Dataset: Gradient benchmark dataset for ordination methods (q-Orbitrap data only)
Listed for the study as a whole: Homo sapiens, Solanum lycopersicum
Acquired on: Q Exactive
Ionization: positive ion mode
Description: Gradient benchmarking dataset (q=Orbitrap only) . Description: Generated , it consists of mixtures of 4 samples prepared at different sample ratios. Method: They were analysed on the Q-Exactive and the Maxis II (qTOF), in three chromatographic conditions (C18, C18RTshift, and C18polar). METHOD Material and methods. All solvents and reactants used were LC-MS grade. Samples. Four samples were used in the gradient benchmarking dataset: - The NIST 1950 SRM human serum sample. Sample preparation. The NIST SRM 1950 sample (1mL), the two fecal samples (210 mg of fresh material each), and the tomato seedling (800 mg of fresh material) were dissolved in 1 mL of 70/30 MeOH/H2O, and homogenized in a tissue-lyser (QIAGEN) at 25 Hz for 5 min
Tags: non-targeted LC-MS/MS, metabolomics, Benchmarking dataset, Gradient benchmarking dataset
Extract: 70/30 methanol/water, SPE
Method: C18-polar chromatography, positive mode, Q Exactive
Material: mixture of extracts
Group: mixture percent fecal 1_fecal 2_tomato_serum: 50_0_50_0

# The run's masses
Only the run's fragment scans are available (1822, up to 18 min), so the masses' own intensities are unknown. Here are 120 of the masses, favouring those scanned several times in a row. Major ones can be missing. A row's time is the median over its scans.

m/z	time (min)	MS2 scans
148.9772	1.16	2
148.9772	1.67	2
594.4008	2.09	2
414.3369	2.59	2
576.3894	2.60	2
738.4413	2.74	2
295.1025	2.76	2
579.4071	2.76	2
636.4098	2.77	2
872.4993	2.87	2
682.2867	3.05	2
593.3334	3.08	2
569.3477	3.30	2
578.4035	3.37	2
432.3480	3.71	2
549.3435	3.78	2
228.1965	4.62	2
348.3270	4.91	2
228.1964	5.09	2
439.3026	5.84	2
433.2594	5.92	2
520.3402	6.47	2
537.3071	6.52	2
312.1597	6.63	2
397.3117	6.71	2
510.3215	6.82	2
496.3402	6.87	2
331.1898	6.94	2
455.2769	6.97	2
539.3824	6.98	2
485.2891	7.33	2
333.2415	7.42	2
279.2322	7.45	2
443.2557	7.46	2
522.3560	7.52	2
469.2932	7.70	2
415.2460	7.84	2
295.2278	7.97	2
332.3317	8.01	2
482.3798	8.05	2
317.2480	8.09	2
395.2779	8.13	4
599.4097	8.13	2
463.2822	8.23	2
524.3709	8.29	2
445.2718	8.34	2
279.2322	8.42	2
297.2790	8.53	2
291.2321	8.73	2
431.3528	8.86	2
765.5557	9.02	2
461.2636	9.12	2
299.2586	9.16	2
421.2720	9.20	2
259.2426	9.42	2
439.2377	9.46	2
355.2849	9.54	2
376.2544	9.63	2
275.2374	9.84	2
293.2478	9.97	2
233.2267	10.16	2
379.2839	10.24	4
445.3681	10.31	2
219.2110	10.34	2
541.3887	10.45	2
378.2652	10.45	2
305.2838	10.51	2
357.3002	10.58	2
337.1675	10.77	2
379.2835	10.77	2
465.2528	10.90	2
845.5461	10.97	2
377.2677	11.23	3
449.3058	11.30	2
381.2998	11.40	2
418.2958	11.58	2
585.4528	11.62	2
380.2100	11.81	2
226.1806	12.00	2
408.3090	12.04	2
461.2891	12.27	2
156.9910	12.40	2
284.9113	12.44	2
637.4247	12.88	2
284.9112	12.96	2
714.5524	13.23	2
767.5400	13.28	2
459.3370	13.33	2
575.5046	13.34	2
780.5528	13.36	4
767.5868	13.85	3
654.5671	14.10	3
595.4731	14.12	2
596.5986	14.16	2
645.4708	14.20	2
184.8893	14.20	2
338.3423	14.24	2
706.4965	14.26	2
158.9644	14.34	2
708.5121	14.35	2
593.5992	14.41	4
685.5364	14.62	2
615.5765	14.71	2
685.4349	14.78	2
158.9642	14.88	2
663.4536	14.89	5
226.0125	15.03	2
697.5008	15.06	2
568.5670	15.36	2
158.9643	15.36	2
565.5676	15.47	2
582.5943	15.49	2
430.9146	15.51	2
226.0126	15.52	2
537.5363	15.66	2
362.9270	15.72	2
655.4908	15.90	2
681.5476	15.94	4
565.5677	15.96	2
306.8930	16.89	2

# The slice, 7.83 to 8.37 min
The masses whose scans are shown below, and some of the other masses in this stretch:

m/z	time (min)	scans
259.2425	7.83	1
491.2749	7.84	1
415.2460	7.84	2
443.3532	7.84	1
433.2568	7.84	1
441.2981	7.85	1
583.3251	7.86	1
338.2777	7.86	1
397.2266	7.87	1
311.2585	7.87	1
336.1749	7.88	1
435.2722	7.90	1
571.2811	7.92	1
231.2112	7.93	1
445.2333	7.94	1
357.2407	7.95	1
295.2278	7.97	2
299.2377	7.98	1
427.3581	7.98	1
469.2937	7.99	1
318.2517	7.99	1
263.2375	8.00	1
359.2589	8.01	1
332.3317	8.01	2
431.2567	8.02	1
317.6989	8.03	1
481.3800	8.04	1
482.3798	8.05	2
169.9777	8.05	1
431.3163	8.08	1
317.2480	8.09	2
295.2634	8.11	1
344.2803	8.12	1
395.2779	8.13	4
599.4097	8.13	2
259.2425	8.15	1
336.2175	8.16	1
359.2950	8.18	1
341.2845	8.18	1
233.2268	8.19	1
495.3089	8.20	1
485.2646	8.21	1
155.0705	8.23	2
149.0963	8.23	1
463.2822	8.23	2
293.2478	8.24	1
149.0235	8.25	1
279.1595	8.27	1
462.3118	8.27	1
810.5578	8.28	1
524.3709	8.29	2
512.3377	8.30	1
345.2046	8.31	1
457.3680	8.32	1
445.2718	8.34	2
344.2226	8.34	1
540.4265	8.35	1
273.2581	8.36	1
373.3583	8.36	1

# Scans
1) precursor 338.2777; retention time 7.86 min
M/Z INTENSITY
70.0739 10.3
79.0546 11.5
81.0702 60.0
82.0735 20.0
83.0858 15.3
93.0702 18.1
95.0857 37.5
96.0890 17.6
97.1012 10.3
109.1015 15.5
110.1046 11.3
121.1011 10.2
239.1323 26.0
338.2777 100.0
A weak lead: MG 18:2, C21H38O4, [M+H-H2O]+. What was isolated is the M+1 isotope of that ion. Estimated probability 0.54.

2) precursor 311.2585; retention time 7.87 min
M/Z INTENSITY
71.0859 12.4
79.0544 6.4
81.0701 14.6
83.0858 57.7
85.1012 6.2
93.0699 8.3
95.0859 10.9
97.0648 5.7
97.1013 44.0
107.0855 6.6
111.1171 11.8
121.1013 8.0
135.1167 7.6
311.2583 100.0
The ion is C19H35O3+. Estimated probability 1.00. Likely class: Glycerolipids.
Fragment ions: 71.0859 C5H11+; 79.0544 C6H7+; 81.0701 C6H9+; 83.0858 C6H11+; 85.1012 C6H13+; 93.0699 C7H9+; 95.0859 C7H11+; 97.0648 C6H9O+; 97.1013 C7H13+; 107.0855 C8H11+; 111.1171 C8H15+; 135.1167 C10H15+; 311.2583 C19H35O3+ (precursor)

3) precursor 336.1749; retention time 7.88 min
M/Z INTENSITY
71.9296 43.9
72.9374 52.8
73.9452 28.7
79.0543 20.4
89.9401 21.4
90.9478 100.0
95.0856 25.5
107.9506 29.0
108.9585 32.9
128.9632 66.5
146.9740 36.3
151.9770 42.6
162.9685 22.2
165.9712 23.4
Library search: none. No formula scored well. Small ions: 95.0856 C7H11+, 79.0543 C6H7+.

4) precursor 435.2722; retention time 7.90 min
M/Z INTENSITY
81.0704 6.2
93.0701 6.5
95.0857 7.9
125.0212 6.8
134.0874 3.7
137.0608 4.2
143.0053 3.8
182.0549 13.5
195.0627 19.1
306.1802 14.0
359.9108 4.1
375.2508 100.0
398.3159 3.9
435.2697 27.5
Likely formula C23H40O6 ([M+Na]+, ion C23H40NaO6+). Estimated probability 0.81.
Fragment ions: 81.0704 C6H9+; 93.0701 C7H9+; 95.0857 C7H11+; 125.0212 C4H6NaO3+; 137.0608 C8H9O2+; 195.0627 C8H12NaO4+; 375.2508 C21H36NaO4+; 435.2697 C23H40NaO6+ (precursor)

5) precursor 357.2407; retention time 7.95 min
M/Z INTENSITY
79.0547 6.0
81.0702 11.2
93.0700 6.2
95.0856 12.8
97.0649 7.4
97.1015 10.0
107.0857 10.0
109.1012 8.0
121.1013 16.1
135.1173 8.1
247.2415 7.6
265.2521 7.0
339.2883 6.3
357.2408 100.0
The ion is C21H34NaO3+. This ion alone may not settle the call. Estimated probability 0.93.
Fragment ions: 79.0547 C6H7+; 81.0702 C6H9+; 93.0700 C7H9+; 95.0856 C7H11+; 97.0649 C6H9O+; 97.1015 C7H13+; 107.0857 C8H11+; 109.1012 C8H13+; 135.1173 C10H15+; 247.2415 C18H31+; 265.2521 C18H33O+; 357.2408 C21H34NaO3+ (precursor)

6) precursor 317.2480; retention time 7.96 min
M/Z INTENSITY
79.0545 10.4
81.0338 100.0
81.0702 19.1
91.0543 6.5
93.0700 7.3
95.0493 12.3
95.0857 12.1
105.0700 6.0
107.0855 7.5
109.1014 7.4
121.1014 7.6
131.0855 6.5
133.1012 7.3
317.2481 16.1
The ion is C21H33O2+. Estimated probability 0.99.
Fragment ions: 79.0545 C6H7+; 81.0338 C5H5O+; 81.0702 C6H9+; 91.0543 C7H7+; 93.0700 C7H9+; 95.0493 C6H7O+; 95.0857 C7H11+; 105.0700 C8H9+; 107.0855 C8H11+; 109.1014 C8H13+; 131.0855 C10H11+; 133.1012 C10H13+; 317.2481 C21H33O2+ (precursor)

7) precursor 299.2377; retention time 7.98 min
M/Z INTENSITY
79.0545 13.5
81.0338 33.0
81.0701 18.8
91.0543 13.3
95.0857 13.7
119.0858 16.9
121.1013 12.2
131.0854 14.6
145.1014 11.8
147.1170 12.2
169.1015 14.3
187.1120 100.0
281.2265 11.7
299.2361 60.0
The ion is C21H31O+. Estimated probability 0.97.
Fragment ions: 79.0545 C6H7+; 81.0338 C5H5O+; 81.0701 C6H9+; 91.0543 C7H7+; 95.0857 C7H11+; 119.0858 C9H11+; 131.0854 C10H11+; 145.1014 C11H13+; 147.1170 C11H15+; 169.1015 C13H13+; 187.1120 C13H15O+; 281.2265 C21H29+; 299.2361 C21H31O+ (precursor)

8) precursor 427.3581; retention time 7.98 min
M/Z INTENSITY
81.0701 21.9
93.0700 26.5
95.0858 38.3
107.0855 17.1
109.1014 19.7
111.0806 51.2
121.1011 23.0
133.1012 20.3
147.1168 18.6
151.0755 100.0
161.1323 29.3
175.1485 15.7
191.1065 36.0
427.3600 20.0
The ion is C29H47O2+. Estimated probability 1.00.
Fragment ions: 81.0701 C6H9+; 93.0700 C7H9+; 95.0858 C7H11+; 107.0855 C8H11+; 109.1014 C8H13+; 111.0806 C7H11O+; 133.1012 C10H13+; 147.1168 C11H15+; 151.0755 C9H11O2+; 161.1323 C12H17+; 175.1485 C13H19+; 191.1065 C12H15O2+; 427.3600 C29H47O2+ (precursor)

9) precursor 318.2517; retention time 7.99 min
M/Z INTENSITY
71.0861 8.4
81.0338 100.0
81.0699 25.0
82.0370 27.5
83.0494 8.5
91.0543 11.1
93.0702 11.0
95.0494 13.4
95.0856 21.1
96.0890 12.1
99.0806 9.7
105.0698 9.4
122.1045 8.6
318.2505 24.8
Ion formula probably C21H33O2+. What was isolated is the M+1 isotope of that ion. Estimated probability 0.89.

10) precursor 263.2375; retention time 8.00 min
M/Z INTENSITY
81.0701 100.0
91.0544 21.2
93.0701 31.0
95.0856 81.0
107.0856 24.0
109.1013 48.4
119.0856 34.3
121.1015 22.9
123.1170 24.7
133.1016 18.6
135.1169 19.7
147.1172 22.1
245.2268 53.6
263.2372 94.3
Lipid FA 18:2 (C18H32O2, [M+H-H2O]+), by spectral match. Belongs to fatty acid.
Fragment ions: 81.0701 C6H9+; 91.0544 C7H7+; 93.0701 C7H9+; 95.0856 C7H11+; 107.0856 C8H11+; 109.1013 C8H13+; 119.0856 C9H11+; 123.1170 C9H15+; 133.1016 C10H13+; 135.1169 C10H15+; 147.1172 C11H15+; 245.2268 C18H29+; 263.2372 C18H31O+ (precursor)

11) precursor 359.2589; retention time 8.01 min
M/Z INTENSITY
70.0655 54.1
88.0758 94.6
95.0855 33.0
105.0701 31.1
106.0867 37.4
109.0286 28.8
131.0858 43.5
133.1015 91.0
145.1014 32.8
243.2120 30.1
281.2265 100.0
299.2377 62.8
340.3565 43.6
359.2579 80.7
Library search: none. No formula scored well. Mass differences fit C2H4O2 to 299.2377. Small ions: 145.1014 C11H13+, 133.1015 C10H13+, 131.0858 C10H11+, 109.0286 C6H5O2+, 106.0867 C4H12NO2+, 105.0701 C8H9+, 95.0855 C7H11+, 88.0758 C4H10NO+, 70.0655 C4H8N+. Possible markers: 70.0655 (proline immonium).

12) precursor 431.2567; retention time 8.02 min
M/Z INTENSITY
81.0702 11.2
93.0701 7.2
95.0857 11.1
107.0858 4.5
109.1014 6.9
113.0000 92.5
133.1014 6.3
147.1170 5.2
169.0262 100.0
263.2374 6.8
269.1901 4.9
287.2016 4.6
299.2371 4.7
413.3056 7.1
Ion formula probably C22H40O6P+. This ion alone may not settle the call. Estimated probability 0.65.
Fragment ions: 81.0702 C6H9+; 93.0701 C7H9+; 95.0857 C7H11+; 107.0858 C8H11+; 109.1014 C8H13+; 113.0000 CH6O4P+; 133.1014 C10H13+; 147.1170 C11H15+; 169.0262 C4H10O5P+; 263.2374 C18H31O+; 269.1901 C19H25O+; 287.2016 C19H27O2+; 299.2371 C21H31O+

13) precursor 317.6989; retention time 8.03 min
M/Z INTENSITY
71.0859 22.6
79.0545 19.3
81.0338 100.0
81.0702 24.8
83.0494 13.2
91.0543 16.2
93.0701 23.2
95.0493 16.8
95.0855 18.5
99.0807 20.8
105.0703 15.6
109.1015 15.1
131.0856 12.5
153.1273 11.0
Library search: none. No formula scored well. Small ions: 109.1015 C8H13+, 105.0703 C8H9+, 99.0807 C6H11O+, 95.0855 C7H11+, 95.0493 C6H7O+, 93.0701 C7H9+, 91.0543 C7H7+, 83.0494 C5H7O+, 81.0702 C6H9+, 81.0338 C5H5O+, 79.0545 C6H7+, 71.0859 C5H11+. Possible markers: 91.0543 (benzyl or tropylium).

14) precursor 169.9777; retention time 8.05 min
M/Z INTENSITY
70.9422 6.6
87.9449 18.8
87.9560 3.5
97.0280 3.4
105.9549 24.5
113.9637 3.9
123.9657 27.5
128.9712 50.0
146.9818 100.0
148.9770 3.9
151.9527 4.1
Reads as inorganic or metal-containing ion. Estimated probability 0.80.

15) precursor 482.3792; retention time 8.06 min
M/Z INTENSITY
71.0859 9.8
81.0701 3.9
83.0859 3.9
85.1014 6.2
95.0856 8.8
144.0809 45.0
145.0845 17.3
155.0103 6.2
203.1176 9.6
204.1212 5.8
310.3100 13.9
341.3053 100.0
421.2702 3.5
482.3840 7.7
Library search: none. No formula scored well. Small ions: 144.0809 C10H10N+, 95.0856 C7H11+, 85.1014 C6H13+, 71.0859 C5H11+.

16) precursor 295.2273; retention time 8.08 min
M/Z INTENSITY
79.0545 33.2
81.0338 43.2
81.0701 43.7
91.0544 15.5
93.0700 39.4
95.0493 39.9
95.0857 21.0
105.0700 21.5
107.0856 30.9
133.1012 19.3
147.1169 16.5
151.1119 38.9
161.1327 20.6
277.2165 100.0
Likely formula C18H30O3 ([M+H]+, ion C18H31O3+). Estimated probability 0.97. Likely class: Fatty Acyls.
Fragment ions: 79.0545 C6H7+; 81.0338 C5H5O+; 81.0701 C6H9+; 91.0544 C7H7+; 93.0700 C7H9+; 95.0493 C6H7O+; 95.0857 C7H11+; 105.0700 C8H9+; 107.0856 C8H11+; 133.1012 C10H13+; 147.1169 C11H15+; 151.1119 C10H15O+; 161.1327 C12H17+; 277.2165 C18H29O2+

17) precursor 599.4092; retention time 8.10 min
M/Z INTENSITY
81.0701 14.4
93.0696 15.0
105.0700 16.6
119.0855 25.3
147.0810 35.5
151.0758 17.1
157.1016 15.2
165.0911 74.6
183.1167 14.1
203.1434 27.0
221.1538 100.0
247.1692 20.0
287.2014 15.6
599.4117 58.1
Ion formula probably C40H55O4+. Estimated probability 0.81.
Fragment ions: 81.0701 C6H9+; 93.0696 C7H9+; 105.0700 C8H9+; 119.0855 C9H11+; 147.0810 C10H11O+; 151.0758 C9H11O2+; 157.1016 C12H13+; 165.0911 C10H13O2+; 183.1167 C14H15+; 203.1434 C14H19O+; 221.1538 C14H21O2+; 247.1692 C16H23O2+; 287.2014 C19H27O2+; 599.4117 C40H55O4+ (precursor)

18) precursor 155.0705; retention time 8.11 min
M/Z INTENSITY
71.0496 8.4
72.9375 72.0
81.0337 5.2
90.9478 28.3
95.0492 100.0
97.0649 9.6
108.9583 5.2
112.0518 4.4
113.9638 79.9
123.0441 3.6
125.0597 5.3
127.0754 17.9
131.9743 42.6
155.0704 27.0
The ion is C8H11O3+. Much of the strong signal is not assigned to this ion.

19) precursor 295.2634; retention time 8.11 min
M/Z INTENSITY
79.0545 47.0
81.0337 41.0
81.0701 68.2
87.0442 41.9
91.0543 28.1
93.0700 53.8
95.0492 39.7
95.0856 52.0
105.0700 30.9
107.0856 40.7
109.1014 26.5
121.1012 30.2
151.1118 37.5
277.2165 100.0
The ion is C19H35O2+. Estimated probability 0.99.
Fragment ions: 79.0545 C6H7+; 81.0337 C5H5O+; 81.0701 C6H9+; 87.0442 C4H7O2+; 91.0543 C7H7+; 93.0700 C7H9+; 95.0492 C6H7O+; 95.0856 C7H11+; 105.0700 C8H9+; 107.0856 C8H11+; 109.1014 C8H13+; 151.1118 C10H15O+

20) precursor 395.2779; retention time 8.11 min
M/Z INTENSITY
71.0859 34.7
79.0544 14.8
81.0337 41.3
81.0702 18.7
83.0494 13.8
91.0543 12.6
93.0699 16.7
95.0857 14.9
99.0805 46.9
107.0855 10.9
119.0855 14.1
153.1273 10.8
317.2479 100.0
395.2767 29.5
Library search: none. No formula scored well. Small ions: 153.1273 C10H17O+, 119.0855 C9H11+, 107.0855 C8H11+, 99.0805 C6H11O+, 95.0857 C7H11+, 93.0699 C7H9+, 91.0543 C7H7+, 83.0494 C5H7O+, 81.0702 C6H9+, 81.0337 C5H5O+, 79.0544 C6H7+, 71.0859 C5H11+.

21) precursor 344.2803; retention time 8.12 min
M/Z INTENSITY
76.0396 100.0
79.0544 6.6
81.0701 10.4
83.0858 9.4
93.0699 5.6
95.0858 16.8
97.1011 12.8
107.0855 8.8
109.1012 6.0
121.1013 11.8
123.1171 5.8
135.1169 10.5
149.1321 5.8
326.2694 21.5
The ion is C19H38NO4+. Estimated probability 1.00. Likely class: Carboxylic acids and derivatives.
Fragment ions: 76.0396 C2H6NO2+; 79.0544 C6H7+; 81.0701 C6H9+; 83.0858 C6H11+; 93.0699 C7H9+; 95.0858 C7H11+; 97.1011 C7H13+; 107.0855 C8H11+; 109.1012 C8H13+; 123.1171 C9H15+; 135.1169 C10H15+; 149.1321 C11H17+; 326.2694 C19H36NO3+

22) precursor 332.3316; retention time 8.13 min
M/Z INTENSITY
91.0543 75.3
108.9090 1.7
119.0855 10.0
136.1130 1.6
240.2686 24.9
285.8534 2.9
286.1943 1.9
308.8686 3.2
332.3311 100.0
[M]+ of C23H42N: Benzyl-dimethyl-tetradecylammonium, CCCCCCCCCCCCCC[N+](C)(C)Cc1ccccc1, or an isomer much like it. Estimated probability 0.97. Likely class: Benzene and substituted derivatives.
Fragment ions: 91.0543 C7H7+; 119.0855 C9H11+; 240.2686 C16H34N+; 332.3311 C23H42N+ (precursor)

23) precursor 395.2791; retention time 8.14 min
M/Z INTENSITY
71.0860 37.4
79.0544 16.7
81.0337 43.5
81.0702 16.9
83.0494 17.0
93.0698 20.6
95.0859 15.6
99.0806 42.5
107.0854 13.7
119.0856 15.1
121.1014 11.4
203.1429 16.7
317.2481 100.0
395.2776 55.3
Ion formula probably C23H39O5+. This ion alone may not settle the call. Estimated probability 0.68.
Fragment ions: 71.0860 C5H11+; 79.0544 C6H7+; 81.0337 C5H5O+; 81.0702 C6H9+; 83.0494 C5H7O+; 93.0698 C7H9+; 95.0859 C7H11+; 99.0806 C6H11O+; 107.0854 C8H11+; 119.0856 C9H11+; 203.1429 C14H19O+; 317.2481 C21H33O2+; 395.2776 C23H39O5+ (precursor)

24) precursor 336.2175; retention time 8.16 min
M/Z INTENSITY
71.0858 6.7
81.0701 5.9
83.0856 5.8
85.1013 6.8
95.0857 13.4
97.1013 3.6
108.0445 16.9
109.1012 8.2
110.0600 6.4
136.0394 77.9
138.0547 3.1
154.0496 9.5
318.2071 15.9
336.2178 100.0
Tentatively 5-(dodecanoylamino)-2-hydroxybenzoic acid, CCCCCCCCCCCC(=O)Nc1ccc(O)c(C(=O)O)c1 or a related isomer (C19H29NO4, [M+H]+). Estimated probability 0.53. Likely class: Benzene and substituted derivatives.
Fragment ions: 71.0858 C5H11+; 81.0701 C6H9+; 83.0856 C6H11+; 85.1013 C6H13+; 95.0857 C7H11+; 97.1013 C7H13+; 108.0445 C6H6NO+; 109.1012 C8H13+; 110.0600 C6H8NO+; 136.0394 C7H6NO2+; 154.0496 C7H8NO3+; 318.2071 C19H28NO3+; 336.2178 C19H30NO4+ (precursor)
Chance of each structure for C19H29NO4 [M+H]+: 38% 5-(dodecanoylamino)-2-hydroxybenzoic acid, CCCCCCCCCCCC(=O)Nc1ccc(O)c(C(=O)O)c1; 62% something else

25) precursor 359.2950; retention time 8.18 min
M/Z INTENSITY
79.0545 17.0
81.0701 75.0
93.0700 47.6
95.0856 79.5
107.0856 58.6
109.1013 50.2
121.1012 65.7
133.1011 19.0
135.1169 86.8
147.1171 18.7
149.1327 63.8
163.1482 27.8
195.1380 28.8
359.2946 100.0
Putatively Lithocholic acid (C24H40O3, [M+H-H2O]+): CC(CCC(=O)O)C1CCC2C3CCC4CC(O)CCC4(C)C3CCC12C No standard was run, so an isomer is possible. (Lipids and lipid-like molecules > Steroids and steroid derivatives).
Fragment ions: 79.0545 C6H7+; 81.0701 C6H9+; 93.0700 C7H9+; 95.0856 C7H11+; 107.0856 C8H11+; 109.1013 C8H13+; 133.1011 C10H13+; 135.1169 C10H15+; 147.1171 C11H15+; 149.1327 C11H17+; 163.1482 C12H19+; 195.1380 C12H19O2+; 359.2946 C24H39O2+ (precursor)

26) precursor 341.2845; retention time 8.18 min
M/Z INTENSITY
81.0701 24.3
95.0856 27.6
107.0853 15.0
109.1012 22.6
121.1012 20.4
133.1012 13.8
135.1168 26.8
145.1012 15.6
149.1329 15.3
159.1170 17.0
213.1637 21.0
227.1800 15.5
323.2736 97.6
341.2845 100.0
Elutes with scan 25, and together they fit one molecule, C24H40O3, as [M+H-H2O]+ there and [M+H-2H2O]+ here. The ion is then C24H37O+.
Fragment ions: 81.0701 C6H9+; 95.0856 C7H11+; 107.0853 C8H11+; 109.1012 C8H13+; 133.1012 C10H13+; 135.1168 C10H15+; 145.1012 C11H13+; 149.1329 C11H17+; 159.1170 C12H15+; 213.1637 C16H21+; 227.1800 C17H23+; 323.2736 C24H35+; 341.2845 C24H37O+ (precursor)
Chance of each structure: 4% CC(CCC=O)C1CCC2C3CCC4CC(O)CCC4(C)C3=CCC12C as [M+H-H2O]+; 3% CC(=O)CCCC1CCC2C3CC=C4CC(O)CCC4(C)C3CCC12C as [M+H-H2O]+; 3% Lithocholic acid, CC(CCC(=O)O)C1CCC2C3CCC4CC(O)CCC4(C)C3CCC12C as [M+H-2H2O]+; 90% something else

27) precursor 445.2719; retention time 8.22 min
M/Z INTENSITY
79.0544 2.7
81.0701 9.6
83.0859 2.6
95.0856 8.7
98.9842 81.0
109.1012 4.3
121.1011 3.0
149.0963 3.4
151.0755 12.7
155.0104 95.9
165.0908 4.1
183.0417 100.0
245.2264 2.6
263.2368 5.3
The ion is C23H42O6P+. This ion alone may not settle the call. Estimated probability 0.92.
Fragment ions: 81.0701 C6H9+; 95.0856 C7H11+; 98.9842 H4O4P+; 109.1012 C8H13+; 151.0755 C9H11O2+; 155.0104 C3H8O5P+; 165.0908 C10H13O2+; 183.0417 C5H12O5P+; 263.2368 C18H31O+

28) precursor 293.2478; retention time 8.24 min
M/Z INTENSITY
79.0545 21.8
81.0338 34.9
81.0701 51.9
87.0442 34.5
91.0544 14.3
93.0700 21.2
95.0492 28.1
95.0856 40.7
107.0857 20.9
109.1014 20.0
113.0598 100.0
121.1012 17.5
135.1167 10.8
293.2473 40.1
The ion is C19H33O2+. Estimated probability 1.00.
Fragment ions: 79.0545 C6H7+; 81.0338 C5H5O+; 81.0701 C6H9+; 87.0442 C4H7O2+; 91.0544 C7H7+; 93.0700 C7H9+; 95.0492 C6H7O+; 95.0856 C7H11+; 107.0857 C8H11+; 109.1014 C8H13+; 113.0598 C6H9O2+; 135.1167 C10H15+; 293.2473 C19H33O2+ (precursor)
Chance of each structure for C19H32O2 [M+H]+: 8% 1-hydroxynonadeca-2,5,10-trien-4-one, CCCCCCCCC=CCCCC=CC(=O)C=CCO; 92% something else

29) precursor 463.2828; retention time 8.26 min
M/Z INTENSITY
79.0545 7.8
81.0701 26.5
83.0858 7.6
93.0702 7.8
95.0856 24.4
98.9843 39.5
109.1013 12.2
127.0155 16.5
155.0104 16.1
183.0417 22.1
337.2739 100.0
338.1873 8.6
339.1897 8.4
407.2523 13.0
Tentatively CCCCCC=CCC=CCCCCCCCC(=O)OCC(O)COP(=O)(O)OCC or a related isomer (C23H43O7P, [M+H]+). Estimated probability 0.52. Likely class: Glycerophospholipids.
Fragment ions: 79.0545 C6H7+; 81.0701 C6H9+; 83.0858 C6H11+; 93.0702 C7H9+; 95.0856 C7H11+; 98.9843 H4O4P+; 109.1013 C8H13+; 127.0155 C2H8O4P+; 155.0104 C3H8O5P+; 183.0417 C5H12O5P+; 337.2739 C21H37O3+
Chance of each structure for C23H43O7P [M+H]+: 40% CCCCCC=CCC=CCCCCCCCC(=O)OCC(O)COP(=O)(O)OCC; 3% CCCCCC=CCC=CCCCCCCCC(=O)OC(CO)COP(=O)(O)OCC (in silico); 57% something else

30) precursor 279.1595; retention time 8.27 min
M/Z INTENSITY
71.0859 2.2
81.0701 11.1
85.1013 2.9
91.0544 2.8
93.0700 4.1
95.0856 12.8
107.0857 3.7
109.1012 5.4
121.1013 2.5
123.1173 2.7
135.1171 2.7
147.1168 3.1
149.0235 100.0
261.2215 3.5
Likely formula C16H22O4 ([M+H]+, ion C16H23O4+). Estimated probability 0.97. Likely class: Benzene and substituted derivatives.
Fragment ions: 81.0701 C6H9+; 93.0700 C7H9+; 95.0856 C7H11+; 109.1012 C8H13+; 149.0235 C8H5O3+

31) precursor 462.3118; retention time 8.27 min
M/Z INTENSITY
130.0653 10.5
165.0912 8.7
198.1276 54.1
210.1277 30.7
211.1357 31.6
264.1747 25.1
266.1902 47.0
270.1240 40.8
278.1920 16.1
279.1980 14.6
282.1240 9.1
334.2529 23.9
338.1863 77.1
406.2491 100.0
C29H39N3O2, seen as [M+H]+. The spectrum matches echinulin, C=CC(C)(C)c1[nH]c2c(CC=C(C)C)cc(CC=C(C)C)cc2c1CC1NC(=O)C(C)NC1=O (MSI level 2). Class: Organic acids and derivatives / Carboxylic acids and derivatives.
Fragment ions: 130.0653 C9H8N+ indolylmethyl (quinolinium); 198.1276 C14H16N+; 210.1277 C15H16N+; 211.1357 C15H17N+•; 264.1747 C19H22N+; 266.1902 C19H24N+; 270.1240 C15H16N3O2+; 279.1980 C20H25N+•; 282.1240 C16H16N3O2+; 334.2529 C24H32N+; 338.1863 C20H24N3O2+; 406.2491 C25H32N3O2+

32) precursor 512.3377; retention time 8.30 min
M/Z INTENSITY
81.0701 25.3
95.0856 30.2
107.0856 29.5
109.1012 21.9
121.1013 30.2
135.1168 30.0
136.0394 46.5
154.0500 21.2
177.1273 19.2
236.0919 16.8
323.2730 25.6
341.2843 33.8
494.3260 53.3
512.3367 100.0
The ion is C31H46NO5+. Estimated probability 0.98.
Fragment ions: 81.0701 C6H9+; 95.0856 C7H11+; 107.0856 C8H11+; 109.1012 C8H13+; 135.1168 C10H15+; 136.0394 C7H6NO2+; 154.0500 C7H8NO3+; 177.1273 C12H17O+; 236.0919 C12H14NO4+; 323.2730 C24H35+; 341.2843 C24H37O+; 494.3260 C31H44NO4+; 512.3367 C31H46NO5+ (precursor)

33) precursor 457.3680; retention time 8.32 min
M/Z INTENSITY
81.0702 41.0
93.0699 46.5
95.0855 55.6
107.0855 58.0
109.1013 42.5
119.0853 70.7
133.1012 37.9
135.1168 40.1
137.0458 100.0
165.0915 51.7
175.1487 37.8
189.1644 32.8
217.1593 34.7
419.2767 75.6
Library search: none. No formula scored well. Small ions: 165.0915 C10H13O2+, 137.0458 C5H5N4O+, 135.1168 C10H15+, 133.1012 C10H13+, 119.0853 C9H11+, 109.1013 C8H13+, 107.0855 C8H11+, 95.0855 C7H11+, 93.0699 C7H9+, 81.0702 C6H9+.

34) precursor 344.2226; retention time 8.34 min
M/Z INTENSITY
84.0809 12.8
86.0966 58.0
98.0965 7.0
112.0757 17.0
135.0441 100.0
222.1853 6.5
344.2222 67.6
Likely formula C21H29NO3 ([M+H]+, ion C21H30NO3+). Estimated probability 0.99.
Fragment ions: 84.0809 C5H10N+; 86.0966 C5H12N+; 98.0965 C6H12N+; 112.0757 C6H10NO+; 135.0441 C8H7O2+; 222.1853 C14H24NO+; 344.2222 C21H30NO3+ (precursor)

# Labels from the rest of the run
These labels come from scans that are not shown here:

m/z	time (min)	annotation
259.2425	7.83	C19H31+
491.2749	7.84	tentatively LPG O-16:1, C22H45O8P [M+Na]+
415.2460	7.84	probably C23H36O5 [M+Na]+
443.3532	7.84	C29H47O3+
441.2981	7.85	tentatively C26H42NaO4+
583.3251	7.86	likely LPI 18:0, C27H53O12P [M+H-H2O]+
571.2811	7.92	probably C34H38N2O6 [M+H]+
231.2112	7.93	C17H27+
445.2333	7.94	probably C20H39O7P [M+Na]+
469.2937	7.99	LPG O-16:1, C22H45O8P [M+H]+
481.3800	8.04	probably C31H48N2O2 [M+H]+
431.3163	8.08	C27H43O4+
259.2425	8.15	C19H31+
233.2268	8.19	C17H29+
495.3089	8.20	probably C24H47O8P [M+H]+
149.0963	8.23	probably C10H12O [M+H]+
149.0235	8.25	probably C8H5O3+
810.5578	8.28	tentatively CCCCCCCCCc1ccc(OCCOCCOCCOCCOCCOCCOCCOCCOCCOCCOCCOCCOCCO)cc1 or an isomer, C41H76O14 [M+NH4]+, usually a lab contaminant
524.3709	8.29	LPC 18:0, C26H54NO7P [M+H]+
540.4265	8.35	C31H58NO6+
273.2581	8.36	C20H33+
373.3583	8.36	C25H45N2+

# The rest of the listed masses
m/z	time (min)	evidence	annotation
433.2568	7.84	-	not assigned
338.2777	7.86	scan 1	perhaps an isotope peak of C21H37O3+
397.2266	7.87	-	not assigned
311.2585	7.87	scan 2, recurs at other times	C19H35O3+ (perhaps background, or a peak's tail)
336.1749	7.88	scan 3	not assigned
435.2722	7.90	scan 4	probably C23H40O6 [M+Na]+
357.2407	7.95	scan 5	probably C21H34NaO3+
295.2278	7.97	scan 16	probably C18H30O3 [M+H]+
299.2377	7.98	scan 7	C21H31O+
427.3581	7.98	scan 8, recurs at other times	C29H47O2+ (perhaps background, or a peak's tail)
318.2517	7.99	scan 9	perhaps an isotope peak of C21H33O2+
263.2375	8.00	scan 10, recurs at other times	putatively FA 18:2, C18H32O2 [M+H-H2O]+ (perhaps background, or a peak's tail)
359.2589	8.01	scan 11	not assigned
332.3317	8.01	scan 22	Benzyl-dimethyl-tetradecylammonium or an isomer, C23H42N [M]+, usually a lab contaminant
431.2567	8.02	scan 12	tentatively C22H40O6P+
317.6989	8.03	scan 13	not assigned
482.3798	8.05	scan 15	not assigned
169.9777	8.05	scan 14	probably an inorganic or metal-containing ion
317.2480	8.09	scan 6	C21H33O2+
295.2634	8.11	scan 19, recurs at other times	C19H35O2+ (perhaps background, or a peak's tail)
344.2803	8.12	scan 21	C19H38NO4+
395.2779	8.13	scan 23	tentatively C23H39O5+
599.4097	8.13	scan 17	tentatively C40H55O4+
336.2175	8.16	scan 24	tentatively 5-(dodecanoylamino)-2-hydroxybenzoic acid or an isomer, C19H29NO4 [M+H]+
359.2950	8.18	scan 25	putatively Lithocholic acid, C24H40O3 [M+H-H2O]+
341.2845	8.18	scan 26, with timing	probably [M+H-2H2O]+ of the molecule that gives 359.2950 (putatively Lithocholic acid)
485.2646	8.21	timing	probably [M+Na]+ of the molecule that gives 463.2822 (tentatively CCCCCC=CCC=CCCCCCCCC(=O)OCC(O)COP(=O)(O)OCC or an isomer)
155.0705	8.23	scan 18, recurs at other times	probably C8H11O3+ (the spectrum may be mixed) (perhaps background, or a peak's tail)
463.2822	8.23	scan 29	tentatively CCCCCC=CCC=CCCCCCCCC(=O)OCC(O)COP(=O)(O)OCC or an isomer, C23H43O7P [M+H]+
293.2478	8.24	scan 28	C19H33O2+
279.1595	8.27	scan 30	probably C16H22O4 [M+H]+
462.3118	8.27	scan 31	putatively echinulin, C29H39N3O2 [M+H]+
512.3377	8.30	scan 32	C31H46NO5+
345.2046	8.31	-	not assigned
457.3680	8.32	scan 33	not assigned
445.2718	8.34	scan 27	probably C23H42O6P+
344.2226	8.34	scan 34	probably C21H29NO3 [M+H]+

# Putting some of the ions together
- At 8.18 min, 2 masses probably come from one molecule, putatively Lithocholic acid (C24H40O3): 359.2950 [M+H-H2O]+ and 341.2845 [M+H-2H2O]+.
- At 8.23 min, 2 masses probably come from one molecule, tentatively CCCCCC=CCC=CCCCCCCCC(=O)OCC(O)COP(=O)(O)OCC or an isomer (C23H43O7P): 463.2822 [M+H]+ and 485.2646 [M+Na]+.